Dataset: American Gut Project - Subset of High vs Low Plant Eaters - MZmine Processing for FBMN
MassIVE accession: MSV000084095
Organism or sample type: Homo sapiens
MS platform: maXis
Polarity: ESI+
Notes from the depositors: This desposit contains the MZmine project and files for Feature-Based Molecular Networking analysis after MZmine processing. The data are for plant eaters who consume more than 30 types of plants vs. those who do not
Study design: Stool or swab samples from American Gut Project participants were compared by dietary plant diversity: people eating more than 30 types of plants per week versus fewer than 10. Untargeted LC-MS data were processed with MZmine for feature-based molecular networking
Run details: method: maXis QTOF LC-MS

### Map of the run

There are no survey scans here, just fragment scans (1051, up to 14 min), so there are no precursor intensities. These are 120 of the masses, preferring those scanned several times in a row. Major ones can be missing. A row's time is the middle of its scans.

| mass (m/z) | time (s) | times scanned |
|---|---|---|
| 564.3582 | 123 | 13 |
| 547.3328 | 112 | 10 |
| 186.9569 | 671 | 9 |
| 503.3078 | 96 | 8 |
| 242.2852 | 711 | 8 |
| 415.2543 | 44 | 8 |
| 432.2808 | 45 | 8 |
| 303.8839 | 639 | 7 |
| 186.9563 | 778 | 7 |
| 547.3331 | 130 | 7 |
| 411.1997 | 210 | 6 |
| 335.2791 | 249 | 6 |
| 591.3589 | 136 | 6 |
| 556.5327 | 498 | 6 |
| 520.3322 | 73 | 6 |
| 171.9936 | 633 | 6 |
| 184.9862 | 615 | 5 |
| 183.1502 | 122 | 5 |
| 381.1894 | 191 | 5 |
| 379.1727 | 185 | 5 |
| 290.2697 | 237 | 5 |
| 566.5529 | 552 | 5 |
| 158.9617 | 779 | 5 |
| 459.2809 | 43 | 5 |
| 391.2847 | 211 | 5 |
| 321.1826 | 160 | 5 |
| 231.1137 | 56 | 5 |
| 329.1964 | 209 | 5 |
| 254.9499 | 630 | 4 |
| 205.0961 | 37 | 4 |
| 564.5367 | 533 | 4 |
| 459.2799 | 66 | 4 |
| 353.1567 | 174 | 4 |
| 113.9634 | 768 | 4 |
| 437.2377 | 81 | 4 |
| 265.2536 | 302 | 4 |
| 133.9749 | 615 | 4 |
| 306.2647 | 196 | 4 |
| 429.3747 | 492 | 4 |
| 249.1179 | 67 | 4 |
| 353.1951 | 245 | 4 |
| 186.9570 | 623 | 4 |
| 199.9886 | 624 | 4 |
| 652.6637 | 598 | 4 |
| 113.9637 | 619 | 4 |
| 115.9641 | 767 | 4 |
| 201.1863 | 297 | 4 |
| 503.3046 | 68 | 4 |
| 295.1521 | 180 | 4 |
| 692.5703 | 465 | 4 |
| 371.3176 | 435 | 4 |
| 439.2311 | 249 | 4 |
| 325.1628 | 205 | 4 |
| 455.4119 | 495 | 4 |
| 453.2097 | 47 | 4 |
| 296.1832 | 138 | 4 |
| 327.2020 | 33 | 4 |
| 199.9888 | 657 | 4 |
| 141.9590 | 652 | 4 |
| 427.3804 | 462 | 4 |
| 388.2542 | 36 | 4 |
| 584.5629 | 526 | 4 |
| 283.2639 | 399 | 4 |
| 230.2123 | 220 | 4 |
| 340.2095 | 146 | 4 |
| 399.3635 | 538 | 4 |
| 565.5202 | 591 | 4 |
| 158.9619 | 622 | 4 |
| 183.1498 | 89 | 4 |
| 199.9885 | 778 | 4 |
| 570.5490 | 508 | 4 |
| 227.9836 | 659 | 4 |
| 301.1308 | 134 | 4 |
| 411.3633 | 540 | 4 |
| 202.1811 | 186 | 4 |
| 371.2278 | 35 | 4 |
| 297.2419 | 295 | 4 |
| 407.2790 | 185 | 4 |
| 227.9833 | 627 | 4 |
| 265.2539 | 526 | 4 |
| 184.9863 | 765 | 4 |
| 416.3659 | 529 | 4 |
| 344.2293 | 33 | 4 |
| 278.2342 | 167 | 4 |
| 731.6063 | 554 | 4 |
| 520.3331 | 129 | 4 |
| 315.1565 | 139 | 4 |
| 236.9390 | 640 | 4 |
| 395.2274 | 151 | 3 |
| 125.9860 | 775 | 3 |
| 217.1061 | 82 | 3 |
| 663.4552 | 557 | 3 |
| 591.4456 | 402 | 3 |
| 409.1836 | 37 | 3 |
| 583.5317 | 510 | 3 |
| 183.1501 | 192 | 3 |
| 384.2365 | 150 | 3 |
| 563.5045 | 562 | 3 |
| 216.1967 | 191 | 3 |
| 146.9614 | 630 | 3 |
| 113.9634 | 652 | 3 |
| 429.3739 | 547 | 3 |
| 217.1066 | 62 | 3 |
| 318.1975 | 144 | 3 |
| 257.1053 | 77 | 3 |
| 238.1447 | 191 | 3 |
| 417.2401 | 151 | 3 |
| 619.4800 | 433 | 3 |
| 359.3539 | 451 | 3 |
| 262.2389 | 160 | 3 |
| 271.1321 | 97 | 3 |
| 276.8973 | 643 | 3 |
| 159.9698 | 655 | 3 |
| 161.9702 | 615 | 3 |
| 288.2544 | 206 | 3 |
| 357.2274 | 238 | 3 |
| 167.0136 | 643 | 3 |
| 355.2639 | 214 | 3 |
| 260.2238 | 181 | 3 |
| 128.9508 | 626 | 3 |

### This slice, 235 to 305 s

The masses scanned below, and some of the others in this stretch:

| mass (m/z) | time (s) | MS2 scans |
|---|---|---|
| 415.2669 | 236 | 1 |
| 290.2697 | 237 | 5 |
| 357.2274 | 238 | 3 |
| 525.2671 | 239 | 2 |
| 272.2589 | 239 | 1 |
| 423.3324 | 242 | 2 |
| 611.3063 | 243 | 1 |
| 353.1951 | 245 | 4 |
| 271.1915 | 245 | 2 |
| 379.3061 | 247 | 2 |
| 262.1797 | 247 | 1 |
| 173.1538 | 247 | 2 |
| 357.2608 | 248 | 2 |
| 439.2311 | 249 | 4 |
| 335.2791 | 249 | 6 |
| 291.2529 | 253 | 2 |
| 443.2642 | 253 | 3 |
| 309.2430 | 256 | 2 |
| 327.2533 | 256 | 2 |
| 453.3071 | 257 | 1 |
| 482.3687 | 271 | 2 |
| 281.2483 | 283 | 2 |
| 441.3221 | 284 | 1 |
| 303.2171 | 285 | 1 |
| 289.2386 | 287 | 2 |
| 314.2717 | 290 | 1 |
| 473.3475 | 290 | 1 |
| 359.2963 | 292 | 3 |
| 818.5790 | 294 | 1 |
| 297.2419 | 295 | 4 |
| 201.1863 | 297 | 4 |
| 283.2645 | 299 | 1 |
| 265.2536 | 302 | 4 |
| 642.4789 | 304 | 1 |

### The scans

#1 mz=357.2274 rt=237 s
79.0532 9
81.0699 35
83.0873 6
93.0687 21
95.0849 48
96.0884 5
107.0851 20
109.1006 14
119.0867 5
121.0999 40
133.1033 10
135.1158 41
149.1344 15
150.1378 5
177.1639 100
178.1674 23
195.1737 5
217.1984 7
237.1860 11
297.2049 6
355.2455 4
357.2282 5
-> Likely formula C19H32O6 ([M+H]+, ion C19H33O6+).
Peak formulas, by exact mass: m/z 79.0532 C6H7+; m/z 81.0699 C6H9+; m/z 93.0687 C7H9+; m/z 95.0849 C7H11+; m/z 107.0851 C8H11+; m/z 109.1006 C8H13+; m/z 119.0867 C9H11+; m/z 121.0999 C9H13+; m/z 135.1158 C10H15+; m/z 177.1639 C13H21+ (loss of C6H12O6); m/z 195.1737 C13H23O+ (loss of C6H10O5); m/z 237.1860 C15H25O2+ (loss of C4H8O4); m/z 297.2049 C17H29O4+ (loss of C2H4O2); m/z 357.2282 precursor

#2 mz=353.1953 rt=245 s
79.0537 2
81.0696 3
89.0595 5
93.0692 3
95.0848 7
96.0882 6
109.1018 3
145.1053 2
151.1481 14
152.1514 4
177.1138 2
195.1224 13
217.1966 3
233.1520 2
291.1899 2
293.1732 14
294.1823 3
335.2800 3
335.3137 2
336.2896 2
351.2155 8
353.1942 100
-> Likely formula C17H30O6 ([M+Na]+, ion C17H30NaO6+).
Possible structures for C17H30O6 [M+Na]+ (probability): 0.05 CCCCCCCCC(OC(C)=O)C(COC(C)=O)OC(C)=O (in silico); 0.05 2,2-bis(acetyloxymethyl)nonyl acetate, CCCCCCCC(COC(C)=O)(COC(C)=O)COC(C)=O; 0.90 none of these
Peak formulas, by exact mass: m/z 79.0537 C6H7+; m/z 81.0696 C6H9+; m/z 89.0595 C4H9O2+; m/z 93.0692 C7H9+; m/z 95.0848 C7H11+; m/z 109.1018 C8H13+; m/z 151.1481 C11H19+; m/z 177.1138 C8H17O4+ (loss of C9H13NaO2); m/z 195.1224 C8H19O5+ (loss of C9H11NaO); m/z 217.1966 C16H25+; m/z 293.1732 C15H26NaO4+ (loss of C2H4O2); m/z 353.1942 precursor

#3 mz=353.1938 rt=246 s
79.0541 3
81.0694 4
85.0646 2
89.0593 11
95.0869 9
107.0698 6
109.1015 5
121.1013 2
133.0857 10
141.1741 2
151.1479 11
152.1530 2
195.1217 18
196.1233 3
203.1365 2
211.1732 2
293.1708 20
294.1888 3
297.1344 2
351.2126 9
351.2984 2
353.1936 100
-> Likely formula C17H30O6 ([M+Na]+, ion C17H30NaO6+).
Possible structures for C17H30O6 [M+Na]+ (probability): 0.05 CCCCCCCCC(OC(C)=O)C(COC(C)=O)OC(C)=O (in silico); 0.05 2,2-bis(acetyloxymethyl)nonyl acetate, CCCCCCCC(COC(C)=O)(COC(C)=O)COC(C)=O; 0.90 none of these
Peak formulas, by exact mass: m/z 79.0541 C6H7+; m/z 81.0694 C6H9+; m/z 85.0646 C5H9O+; m/z 89.0593 C4H9O2+; m/z 95.0869 C7H11+; m/z 107.0698 C4H11O3+; m/z 109.1015 C8H13+; m/z 121.1013 C9H13+; m/z 133.0857 C6H13O3+; m/z 151.1479 C11H19+; m/z 195.1217 C8H19O5+ (loss of C9H11NaO); m/z 293.1708 C15H26NaO4+ (loss of C2H4O2); m/z 353.1936 precursor

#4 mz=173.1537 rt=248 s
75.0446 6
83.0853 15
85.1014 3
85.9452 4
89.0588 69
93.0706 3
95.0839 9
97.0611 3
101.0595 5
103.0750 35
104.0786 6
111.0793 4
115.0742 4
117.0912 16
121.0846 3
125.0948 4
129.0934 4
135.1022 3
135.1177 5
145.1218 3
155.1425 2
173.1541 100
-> Tentatively Capric acid, CCCCCCCCCC(=O)O (C10H20O2, [M+H]+). Class: Fatty Acyls.
Possible structures for C10H20O2 [M+H]+ (probability): 0.60 Capric acid, CCCCCCCCCC(=O)O; 0.40 none of these
Peak formulas, by exact mass: m/z 75.0446 C3H7O2+ (loss of C7H14); m/z 83.0853 C6H11+ (loss of C4H10O2); m/z 85.1014 C6H13+ (loss of C4H8O2); m/z 101.0595 C5H9O2+ (loss of C5H12); m/z 103.0750 C5H11O2+ (loss of C5H10); m/z 111.0793 C7H11O+; m/z 115.0742 C6H11O2+ (loss of C4H10); m/z 117.0912 C6H13O2+ (loss of C4H8); m/z 125.0948 C8H13O+; m/z 173.1541 precursor

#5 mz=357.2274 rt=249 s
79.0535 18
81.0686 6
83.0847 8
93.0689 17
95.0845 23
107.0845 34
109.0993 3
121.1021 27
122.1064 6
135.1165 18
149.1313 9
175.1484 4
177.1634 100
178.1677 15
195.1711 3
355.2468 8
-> Likely formula C19H32O6 ([M+H]+, ion C19H33O6+).
Peak formulas, by exact mass: m/z 79.0535 C6H7+; m/z 81.0686 C6H9+; m/z 83.0847 C6H11+; m/z 93.0689 C7H9+; m/z 95.0845 C7H11+; m/z 107.0845 C8H11+; m/z 121.1021 C9H13+; m/z 135.1165 C10H15+; m/z 149.1313 C11H17+; m/z 177.1634 C13H21+ (loss of C6H12O6)

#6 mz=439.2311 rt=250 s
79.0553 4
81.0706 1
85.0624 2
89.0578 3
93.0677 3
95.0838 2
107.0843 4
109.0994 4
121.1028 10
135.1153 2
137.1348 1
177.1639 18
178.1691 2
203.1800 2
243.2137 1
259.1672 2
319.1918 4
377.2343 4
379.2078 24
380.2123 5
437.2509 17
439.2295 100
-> Likely formula C21H36O8 ([M+Na]+, ion C21H36NaO8+).
Peak formulas, by exact mass: m/z 79.0553 C6H7+; m/z 81.0706 C6H9+; m/z 121.1028 C9H13+; m/z 177.1639 C13H21+; m/z 203.1800 C15H23+; m/z 259.1672 C15H24NaO2+ (loss of C6H12O6); m/z 319.1918 C19H27O4+; m/z 379.2078 C19H32NaO6+ (loss of C2H4O2); m/z 439.2295 precursor

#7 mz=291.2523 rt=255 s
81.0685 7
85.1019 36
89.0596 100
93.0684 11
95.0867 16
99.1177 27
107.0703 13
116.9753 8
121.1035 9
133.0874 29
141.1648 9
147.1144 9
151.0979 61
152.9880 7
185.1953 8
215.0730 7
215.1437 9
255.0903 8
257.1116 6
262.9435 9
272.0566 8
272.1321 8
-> Likely formula C16H34O4 ([M+H]+, ion C16H35O4+). Class: Organooxygen compounds.
Peak formulas, by exact mass: m/z 81.0685 C6H9+; m/z 85.1019 C6H13+; m/z 93.0684 C7H9+; m/z 95.0867 C7H11+; m/z 99.1177 C7H15+ (loss of C9H20O4); m/z 107.0703 C4H11O3+ (loss of C12H24O); m/z 141.1648 C10H21+ (loss of C6H14O4); m/z 151.0979 C6H15O4+ (loss of C10H20)

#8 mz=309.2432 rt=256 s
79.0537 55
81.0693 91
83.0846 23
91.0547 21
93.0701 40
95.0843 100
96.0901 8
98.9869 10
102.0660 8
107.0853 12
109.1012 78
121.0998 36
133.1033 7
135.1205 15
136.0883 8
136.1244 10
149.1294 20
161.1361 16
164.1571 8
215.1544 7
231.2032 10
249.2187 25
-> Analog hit: Avocadene 2-acetate | C=CCCCCCCCCCCCC(O)CC(CO)OC(C)=O | [M+H-H2O]+ | delta -2.0157 | -H2. (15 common, 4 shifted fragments) That gives C19H33O3+. The link is tentative.
Peak formulas, by exact mass: m/z 79.0537 C6H7+; m/z 81.0693 C6H9+; m/z 83.0846 C6H11+; m/z 91.0547 C7H7+; m/z 93.0701 C7H9+; m/z 95.0843 C7H11+; m/z 107.0853 C8H11+; m/z 109.1012 C8H13+; m/z 121.0998 C9H13+ (loss of C10H20O3)

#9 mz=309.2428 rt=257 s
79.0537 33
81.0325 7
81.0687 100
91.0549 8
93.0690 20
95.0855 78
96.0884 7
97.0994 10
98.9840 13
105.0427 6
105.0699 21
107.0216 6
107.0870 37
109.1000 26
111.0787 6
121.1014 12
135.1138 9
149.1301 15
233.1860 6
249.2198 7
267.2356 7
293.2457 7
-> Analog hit: Avocadene 1-acetate | C=CCCCCCCCCCCCC(O)CC(O)COC(C)=O | [M+H-H2O]+ | delta -2.0157 | -H2. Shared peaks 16, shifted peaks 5. Ion formula C19H33O3+. Treat the relationship as a lead only.
Peak formulas, by exact mass: m/z 79.0537 C6H7+; m/z 81.0325 C5H5O+; m/z 81.0687 C6H9+; m/z 91.0549 C7H7+; m/z 93.0690 C7H9+; m/z 95.0855 C7H11+; m/z 105.0699 C8H9+; m/z 107.0870 C8H11+; m/z 109.1000 C8H13+; m/z 121.1014 C9H13+ (loss of C10H20O3); m/z 249.2198 C17H29O+ (loss of C2H4O2)

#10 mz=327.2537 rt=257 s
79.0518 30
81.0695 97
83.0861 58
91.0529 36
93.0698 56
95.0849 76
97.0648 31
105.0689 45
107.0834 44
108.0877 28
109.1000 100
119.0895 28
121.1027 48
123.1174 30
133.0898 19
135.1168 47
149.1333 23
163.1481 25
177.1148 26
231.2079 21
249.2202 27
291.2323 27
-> Likely formula C19H34O4 ([M+H]+, ion C19H35O4+). Class: Fatty Acyls.
Peak formulas, by exact mass: m/z 81.0695 C6H9+; m/z 83.0861 C6H11+; m/z 91.0529 C7H7+; m/z 93.0698 C7H9+; m/z 95.0849 C7H11+; m/z 97.0648 C6H9O+; m/z 105.0689 C8H9+; m/z 109.1000 C8H13+; m/z 121.1027 C9H13+; m/z 123.1174 C9H15+; m/z 135.1168 C10H15+ (loss of C9H20O4); m/z 149.1333 C11H17+ (loss of C8H18O4); m/z 163.1481 C12H19+ (loss of C7H16O4); m/z 249.2202 C17H29O+ (loss of C2H6O3); m/z 291.2323 C19H31O2+ (loss of 2 H2O)

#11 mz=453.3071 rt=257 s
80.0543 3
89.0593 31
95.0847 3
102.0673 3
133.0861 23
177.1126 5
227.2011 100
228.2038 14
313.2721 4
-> Tentative formulas, best first: C22H45O9+ 0.54. The first would be C22H44O9 as [M+H]+. Assuming C22H45O9+: peaks explained: 227.2011 C14H27O2+, 177.1126 C8H17O4+, 133.0861 C6H13O3+, 89.0593 C4H9O2+.

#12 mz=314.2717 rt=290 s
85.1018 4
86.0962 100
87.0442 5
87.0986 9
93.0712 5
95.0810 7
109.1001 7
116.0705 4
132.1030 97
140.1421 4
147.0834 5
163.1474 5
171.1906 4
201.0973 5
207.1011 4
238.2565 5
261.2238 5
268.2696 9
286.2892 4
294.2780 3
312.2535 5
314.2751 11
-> Likely formula C18H35NO3 ([M+H]+, ion C18H36NO3+). Class: Carboxylic acids and derivatives.
Peak formulas, by exact mass: m/z 85.1018 C6H13+; m/z 86.0962 C5H12N+; m/z 87.0442 C4H7O2+; m/z 93.0712 C7H9+; m/z 109.1001 C8H13+; m/z 132.1030 C6H14NO2+ (loss of C12H22O); m/z 163.1474 C12H19+; m/z 261.2238 C18H29O+ (loss of 2 H2O + NH3)

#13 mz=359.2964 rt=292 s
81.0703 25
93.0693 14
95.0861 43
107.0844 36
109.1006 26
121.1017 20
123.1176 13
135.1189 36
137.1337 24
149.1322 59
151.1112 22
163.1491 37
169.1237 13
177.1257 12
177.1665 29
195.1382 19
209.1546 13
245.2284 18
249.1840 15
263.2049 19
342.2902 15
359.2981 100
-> Composition C24H39O2+; not identified further. Class: Steroids and steroid derivatives.
Peak formulas, by exact mass: m/z 81.0703 C6H9+; m/z 93.0693 C7H9+; m/z 95.0861 C7H11+; m/z 107.0844 C8H11+; m/z 109.1006 C8H13+; m/z 121.1017 C9H13+; m/z 123.1176 C9H15+; m/z 137.1337 C10H17+; m/z 149.1322 C11H17+; m/z 151.1112 C10H15O+; m/z 163.1491 C12H19+ (loss of C12H20O2); m/z 169.1237 C10H17O2+ (loss of C14H22); m/z 195.1382 C12H19O2+ (loss of C12H20); m/z 209.1546 C13H21O2+ (loss of C11H18); m/z 245.2284 C18H29+ (loss of C6H10O2); m/z 249.1840 C16H25O2+ (loss of C8H14); m/z 359.2981 precursor

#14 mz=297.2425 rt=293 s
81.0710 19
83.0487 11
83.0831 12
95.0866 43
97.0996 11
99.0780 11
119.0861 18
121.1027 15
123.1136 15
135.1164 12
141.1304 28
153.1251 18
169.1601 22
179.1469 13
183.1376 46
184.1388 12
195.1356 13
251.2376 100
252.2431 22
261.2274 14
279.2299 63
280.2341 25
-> Composition C18H33O3+; not identified further.
Peak formulas, by exact mass: m/z 81.0710 C6H9+; m/z 83.0487 C5H7O+; m/z 95.0866 C7H11+; m/z 119.0861 C9H11+; m/z 121.1027 C9H13+ (loss of C9H20O3); m/z 135.1164 C10H15+ (loss of C8H18O3); m/z 169.1601 C11H21O+ (loss of C7H12O2); m/z 183.1376 C11H19O2+ (loss of C7H14O); m/z 251.2376 C17H31O+ (loss of CH2O2); m/z 279.2299 C18H31O2+ (loss of H2O)

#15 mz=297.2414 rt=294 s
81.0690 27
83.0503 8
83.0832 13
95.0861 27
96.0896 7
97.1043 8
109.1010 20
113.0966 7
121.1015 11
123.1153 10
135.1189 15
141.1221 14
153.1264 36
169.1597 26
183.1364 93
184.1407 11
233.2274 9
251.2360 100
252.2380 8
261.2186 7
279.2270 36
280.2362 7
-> Composition C18H33O3+; not identified further.
Peak formulas, by exact mass: m/z 81.0690 C6H9+; m/z 83.0503 C5H7O+; m/z 95.0861 C7H11+; m/z 109.1010 C8H13+ (loss of C10H20O3); m/z 113.0966 C7H13O+ (loss of C11H20O2); m/z 121.1015 C9H13+ (loss of C9H20O3); m/z 153.1264 C10H17O+ (loss of C8H16O2); m/z 169.1597 C11H21O+ (loss of C7H12O2); m/z 183.1364 C11H19O2+ (loss of C7H14O); m/z 233.2274 C17H29+ (loss of CH2O2 + H2O); m/z 251.2360 C17H31O+ (loss of CH2O2)

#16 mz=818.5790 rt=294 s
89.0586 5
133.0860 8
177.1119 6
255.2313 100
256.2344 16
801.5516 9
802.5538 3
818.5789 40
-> Likely CCCCCCCCCCCCCC(=O)OCCOCCOCCOCCOCCOCCOCCOCCOCCOCCOCCOCCOCCO or a close isomer (C40H80O15, [M+NH4]+). Class: Fatty Acyls.
Peak formulas, by exact mass: m/z 89.0586 C4H9O2+; m/z 133.0860 C6H13O3+; m/z 177.1119 C8H17O4+; m/z 255.2313 C16H31O2+; m/z 801.5516 C40H81O15+ (loss of NH3); m/z 818.5789 precursor

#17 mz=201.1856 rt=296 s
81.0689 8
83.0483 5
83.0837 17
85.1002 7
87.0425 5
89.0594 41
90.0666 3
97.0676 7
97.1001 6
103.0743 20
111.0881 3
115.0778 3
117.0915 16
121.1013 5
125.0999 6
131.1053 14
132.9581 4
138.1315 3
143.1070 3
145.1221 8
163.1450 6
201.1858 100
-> Composition C12H25O2+; not identified further. Class: Fatty Acyls.
Peak formulas, by exact mass: m/z 81.0689 C6H9+; m/z 83.0483 C5H7O+; m/z 85.1002 C6H13+ (loss of C6H12O2); m/z 97.1001 C7H13+ (loss of C5H12O2); m/z 103.0743 C5H11O2+ (loss of C7H14); m/z 117.0915 C6H13O2+ (loss of C6H12); m/z 121.1013 C9H13+; m/z 131.1053 C7H15O2+ (loss of C5H10); m/z 143.1070 C8H15O2+ (loss of C4H10); m/z 145.1221 C8H17O2+ (loss of C4H8); m/z 201.1858 precursor

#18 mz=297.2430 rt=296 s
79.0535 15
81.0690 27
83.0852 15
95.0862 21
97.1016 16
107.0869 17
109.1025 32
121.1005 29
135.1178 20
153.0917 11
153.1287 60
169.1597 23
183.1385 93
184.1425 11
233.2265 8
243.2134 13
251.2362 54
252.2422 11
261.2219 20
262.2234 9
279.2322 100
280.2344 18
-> Likely formula C18H32O3 ([M+H]+, ion C18H33O3+).
Peak formulas, by exact mass: m/z 79.0535 C6H7+; m/z 81.0690 C6H9+; m/z 83.0852 C6H11+; m/z 95.0862 C7H11+; m/z 97.1016 C7H13+; m/z 107.0869 C8H11+ (loss of C10H22O3); m/z 109.1025 C8H13+ (loss of C10H20O3); m/z 121.1005 C9H13+ (loss of C9H20O3); m/z 135.1178 C10H15+ (loss of C8H18O3); m/z 153.0917 C9H13O2+ (loss of C9H20O); m/z 153.1287 C10H17O+ (loss of C8H16O2); m/z 169.1597 C11H21O+ (loss of C7H12O2); m/z 183.1385 C11H19O2+ (loss of C7H14O); m/z 233.2265 C17H29+ (loss of CH2O2 + H2O); m/z 251.2362 C17H31O+ (loss of CH2O2); m/z 261.2219 C18H29O+ (loss of 2 H2O); m/z 279.2322 C18H31O2+ (loss of H2O)

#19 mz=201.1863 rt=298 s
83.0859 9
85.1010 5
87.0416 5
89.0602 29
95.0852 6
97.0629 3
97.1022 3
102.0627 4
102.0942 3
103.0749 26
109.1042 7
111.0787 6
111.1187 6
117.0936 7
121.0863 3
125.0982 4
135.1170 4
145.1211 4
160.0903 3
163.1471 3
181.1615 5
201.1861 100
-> Composition C12H25O2+; not identified further.
Peak formulas, by exact mass: m/z 83.0859 C6H11+ (loss of C6H14O2); m/z 85.1010 C6H13+ (loss of C6H12O2); m/z 95.0852 C7H11+; m/z 97.1022 C7H13+ (loss of C5H12O2); m/z 103.0749 C5H11O2+ (loss of C7H14); m/z 135.1170 C10H15+; m/z 145.1211 C8H17O2+ (loss of C4H8); m/z 201.1861 precursor

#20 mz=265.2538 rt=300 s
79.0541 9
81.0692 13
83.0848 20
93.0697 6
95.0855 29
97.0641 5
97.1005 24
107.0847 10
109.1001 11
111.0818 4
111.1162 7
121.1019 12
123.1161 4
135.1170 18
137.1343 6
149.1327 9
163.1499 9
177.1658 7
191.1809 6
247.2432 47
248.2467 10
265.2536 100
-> Composition C18H33O+; not identified further. Class: Fatty Acyls.
Peak formulas, by exact mass: m/z 79.0541 C6H7+ (loss of C12H26O); m/z 81.0692 C6H9+ (loss of C12H24O); m/z 83.0848 C6H11+ (loss of C12H22O); m/z 93.0697 C7H9+ (loss of C11H24O); m/z 95.0855 C7H11+ (loss of C11H22O); m/z 97.0641 C6H9O+ (loss of C12H24); m/z 97.1005 C7H13+ (loss of C11H20O); m/z 107.0847 C8H11+ (loss of C10H22O); m/z 109.1001 C8H13+ (loss of C10H20O); m/z 111.0818 C7H11O+ (loss of C11H22); m/z 111.1162 C8H15+ (loss of C10H18O); m/z 121.1019 C9H13+ (loss of C9H20O); m/z 123.1161 C9H15+ (loss of C9H18O); m/z 135.1170 C10H15+ (loss of C8H18O); m/z 149.1327 C11H17+ (loss of C7H16O); m/z 191.1809 C14H23+ (loss of C4H10O); m/z 247.2432 C18H31+ (loss of H2O); m/z 265.2536 precursor

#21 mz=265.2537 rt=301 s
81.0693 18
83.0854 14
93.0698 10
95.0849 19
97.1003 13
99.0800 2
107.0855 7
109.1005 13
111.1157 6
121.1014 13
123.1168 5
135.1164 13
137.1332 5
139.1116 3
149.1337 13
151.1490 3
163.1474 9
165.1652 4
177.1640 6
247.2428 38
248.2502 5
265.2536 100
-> Composition C18H33O+; not identified further. Class: Fatty Acyls.
Peak formulas, by exact mass: m/z 81.0693 C6H9+ (loss of C12H24O); m/z 83.0854 C6H11+ (loss of C12H22O); m/z 93.0698 C7H9+ (loss of C11H24O); m/z 95.0849 C7H11+ (loss of C11H22O); m/z 97.1003 C7H13+ (loss of C11H20O); m/z 99.0800 C6H11O+ (loss of C12H22); m/z 107.0855 C8H11+ (loss of C10H22O); m/z 109.1005 C8H13+ (loss of C10H20O); m/z 111.1157 C8H15+ (loss of C10H18O); m/z 121.1014 C9H13+ (loss of C9H20O); m/z 123.1168 C9H15+ (loss of C9H18O); m/z 135.1164 C10H15+ (loss of C8H18O); m/z 137.1332 C10H17+ (loss of C8H16O); m/z 139.1116 C9H15O+ (loss of C9H18); m/z 149.1337 C11H17+ (loss of C7H16O); m/z 151.1490 C11H19+ (loss of C7H14O); m/z 163.1474 C12H19+ (loss of C6H14O); m/z 165.1652 C12H21+ (loss of C6H12O); m/z 177.1640 C13H21+ (loss of C5H12O); m/z 247.2428 C18H31+ (loss of H2O); m/z 265.2536 precursor

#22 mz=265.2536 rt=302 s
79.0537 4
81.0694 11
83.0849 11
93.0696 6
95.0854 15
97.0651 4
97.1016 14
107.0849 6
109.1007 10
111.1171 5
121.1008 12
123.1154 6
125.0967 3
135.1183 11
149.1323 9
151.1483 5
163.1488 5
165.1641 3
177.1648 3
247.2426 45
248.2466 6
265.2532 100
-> Composition C18H33O+; not identified further. Class: Fatty Acyls.
Peak formulas, by exact mass: m/z 79.0537 C6H7+ (loss of C12H26O); m/z 81.0694 C6H9+ (loss of C12H24O); m/z 83.0849 C6H11+ (loss of C12H22O); m/z 93.0696 C7H9+ (loss of C11H24O); m/z 95.0854 C7H11+ (loss of C11H22O); m/z 97.0651 C6H9O+ (loss of C12H24); m/z 97.1016 C7H13+ (loss of C11H20O); m/z 107.0849 C8H11+ (loss of C10H22O); m/z 109.1007 C8H13+ (loss of C10H20O); m/z 111.1171 C8H15+ (loss of C10H18O); m/z 121.1008 C9H13+ (loss of C9H20O); m/z 125.0967 C8H13O+ (loss of C10H20); m/z 135.1183 C10H15+ (loss of C8H18O); m/z 149.1323 C11H17+ (loss of C7H16O); m/z 151.1483 C11H19+ (loss of C7H14O); m/z 163.1488 C12H19+ (loss of C6H14O); m/z 165.1641 C12H21+ (loss of C6H12O); m/z 177.1648 C13H21+ (loss of C5H12O); m/z 247.2426 C18H31+ (loss of H2O); m/z 265.2532 precursor

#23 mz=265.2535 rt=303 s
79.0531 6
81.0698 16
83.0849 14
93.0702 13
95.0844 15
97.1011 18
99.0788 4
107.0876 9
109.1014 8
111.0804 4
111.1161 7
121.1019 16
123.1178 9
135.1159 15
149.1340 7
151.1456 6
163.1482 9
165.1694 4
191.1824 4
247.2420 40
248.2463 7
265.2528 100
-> Composition C18H33O+; not identified further. Class: Fatty Acyls.
Peak formulas, by exact mass: m/z 79.0531 C6H7+ (loss of C12H26O); m/z 81.0698 C6H9+ (loss of C12H24O); m/z 83.0849 C6H11+ (loss of C12H22O); m/z 93.0702 C7H9+ (loss of C11H24O); m/z 95.0844 C7H11+ (loss of C11H22O); m/z 97.1011 C7H13+ (loss of C11H20O); m/z 109.1014 C8H13+ (loss of C10H20O); m/z 111.0804 C7H11O+ (loss of C11H22); m/z 111.1161 C8H15+ (loss of C10H18O); m/z 121.1019 C9H13+ (loss of C9H20O); m/z 123.1178 C9H15+ (loss of C9H18O); m/z 135.1159 C10H15+ (loss of C8H18O); m/z 149.1340 C11H17+ (loss of C7H16O); m/z 163.1482 C12H19+ (loss of C6H14O); m/z 247.2420 C18H31+ (loss of H2O); m/z 265.2528 precursor

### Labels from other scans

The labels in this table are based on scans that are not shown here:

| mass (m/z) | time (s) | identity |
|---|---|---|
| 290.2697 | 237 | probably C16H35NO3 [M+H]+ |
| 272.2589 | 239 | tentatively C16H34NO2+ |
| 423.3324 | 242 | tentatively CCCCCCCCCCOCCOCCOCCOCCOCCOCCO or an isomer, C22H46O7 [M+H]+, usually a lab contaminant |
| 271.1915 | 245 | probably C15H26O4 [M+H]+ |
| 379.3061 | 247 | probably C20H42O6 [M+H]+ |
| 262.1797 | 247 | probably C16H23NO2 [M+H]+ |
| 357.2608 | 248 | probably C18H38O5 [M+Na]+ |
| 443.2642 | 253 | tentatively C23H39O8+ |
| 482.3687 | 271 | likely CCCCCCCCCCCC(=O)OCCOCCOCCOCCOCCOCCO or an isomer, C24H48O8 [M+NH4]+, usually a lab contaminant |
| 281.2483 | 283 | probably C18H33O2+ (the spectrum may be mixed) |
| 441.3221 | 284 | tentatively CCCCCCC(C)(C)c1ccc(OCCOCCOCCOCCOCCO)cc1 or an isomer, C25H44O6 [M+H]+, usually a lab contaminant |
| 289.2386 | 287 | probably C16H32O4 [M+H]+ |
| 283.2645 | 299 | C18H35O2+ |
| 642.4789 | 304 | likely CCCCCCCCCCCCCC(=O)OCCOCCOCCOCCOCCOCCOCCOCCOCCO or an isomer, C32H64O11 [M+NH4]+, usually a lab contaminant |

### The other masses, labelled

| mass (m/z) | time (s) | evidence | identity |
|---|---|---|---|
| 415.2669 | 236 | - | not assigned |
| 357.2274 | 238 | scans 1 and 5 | probably C19H32O6 [M+H]+ |
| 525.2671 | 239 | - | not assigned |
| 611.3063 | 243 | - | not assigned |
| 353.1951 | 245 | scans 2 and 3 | probably C17H30O6 [M+Na]+ |
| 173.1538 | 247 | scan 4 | tentatively Capric acid, C10H20O2 [M+H]+ |
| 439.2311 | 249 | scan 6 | probably C21H36O8 [M+Na]+ |
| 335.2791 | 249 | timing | probably [M+H]+ of the molecule that gives 357.2608 (C18H38O5) |
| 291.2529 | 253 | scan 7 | probably C16H34O4 [M+H]+ |
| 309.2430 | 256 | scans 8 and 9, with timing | probably [M+H-H2O]+ of the molecule that gives 327.2533 (C19H34O4) |
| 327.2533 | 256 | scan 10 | probably C19H34O4 [M+H]+ |
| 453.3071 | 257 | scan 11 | not assigned |
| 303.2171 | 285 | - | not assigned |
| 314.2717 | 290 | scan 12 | probably C18H35NO3 [M+H]+ |
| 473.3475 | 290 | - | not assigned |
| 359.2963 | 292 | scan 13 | C24H39O2+ |
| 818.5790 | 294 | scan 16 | likely CCCCCCCCCCCCCC(=O)OCCOCCOCCOCCOCCOCCOCCOCCOCCOCCOCCOCCOCCO or an isomer, C40H80O15 [M+NH4]+, usually a lab contaminant |
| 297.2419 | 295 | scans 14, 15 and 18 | probably C18H32O3 [M+H]+ |
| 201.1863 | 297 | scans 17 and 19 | C12H25O2+ |
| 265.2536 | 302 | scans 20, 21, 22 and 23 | C18H33O+ |

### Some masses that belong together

- At 248 s, 2 masses probably come from one molecule, C18H38O5: 357.2608 [M+Na]+ and 335.2791 [M+H]+.
- At 256 s, 2 masses probably come from one molecule, C19H34O4: 327.2533 [M+H]+ and 309.2430 [M+H-H2O]+.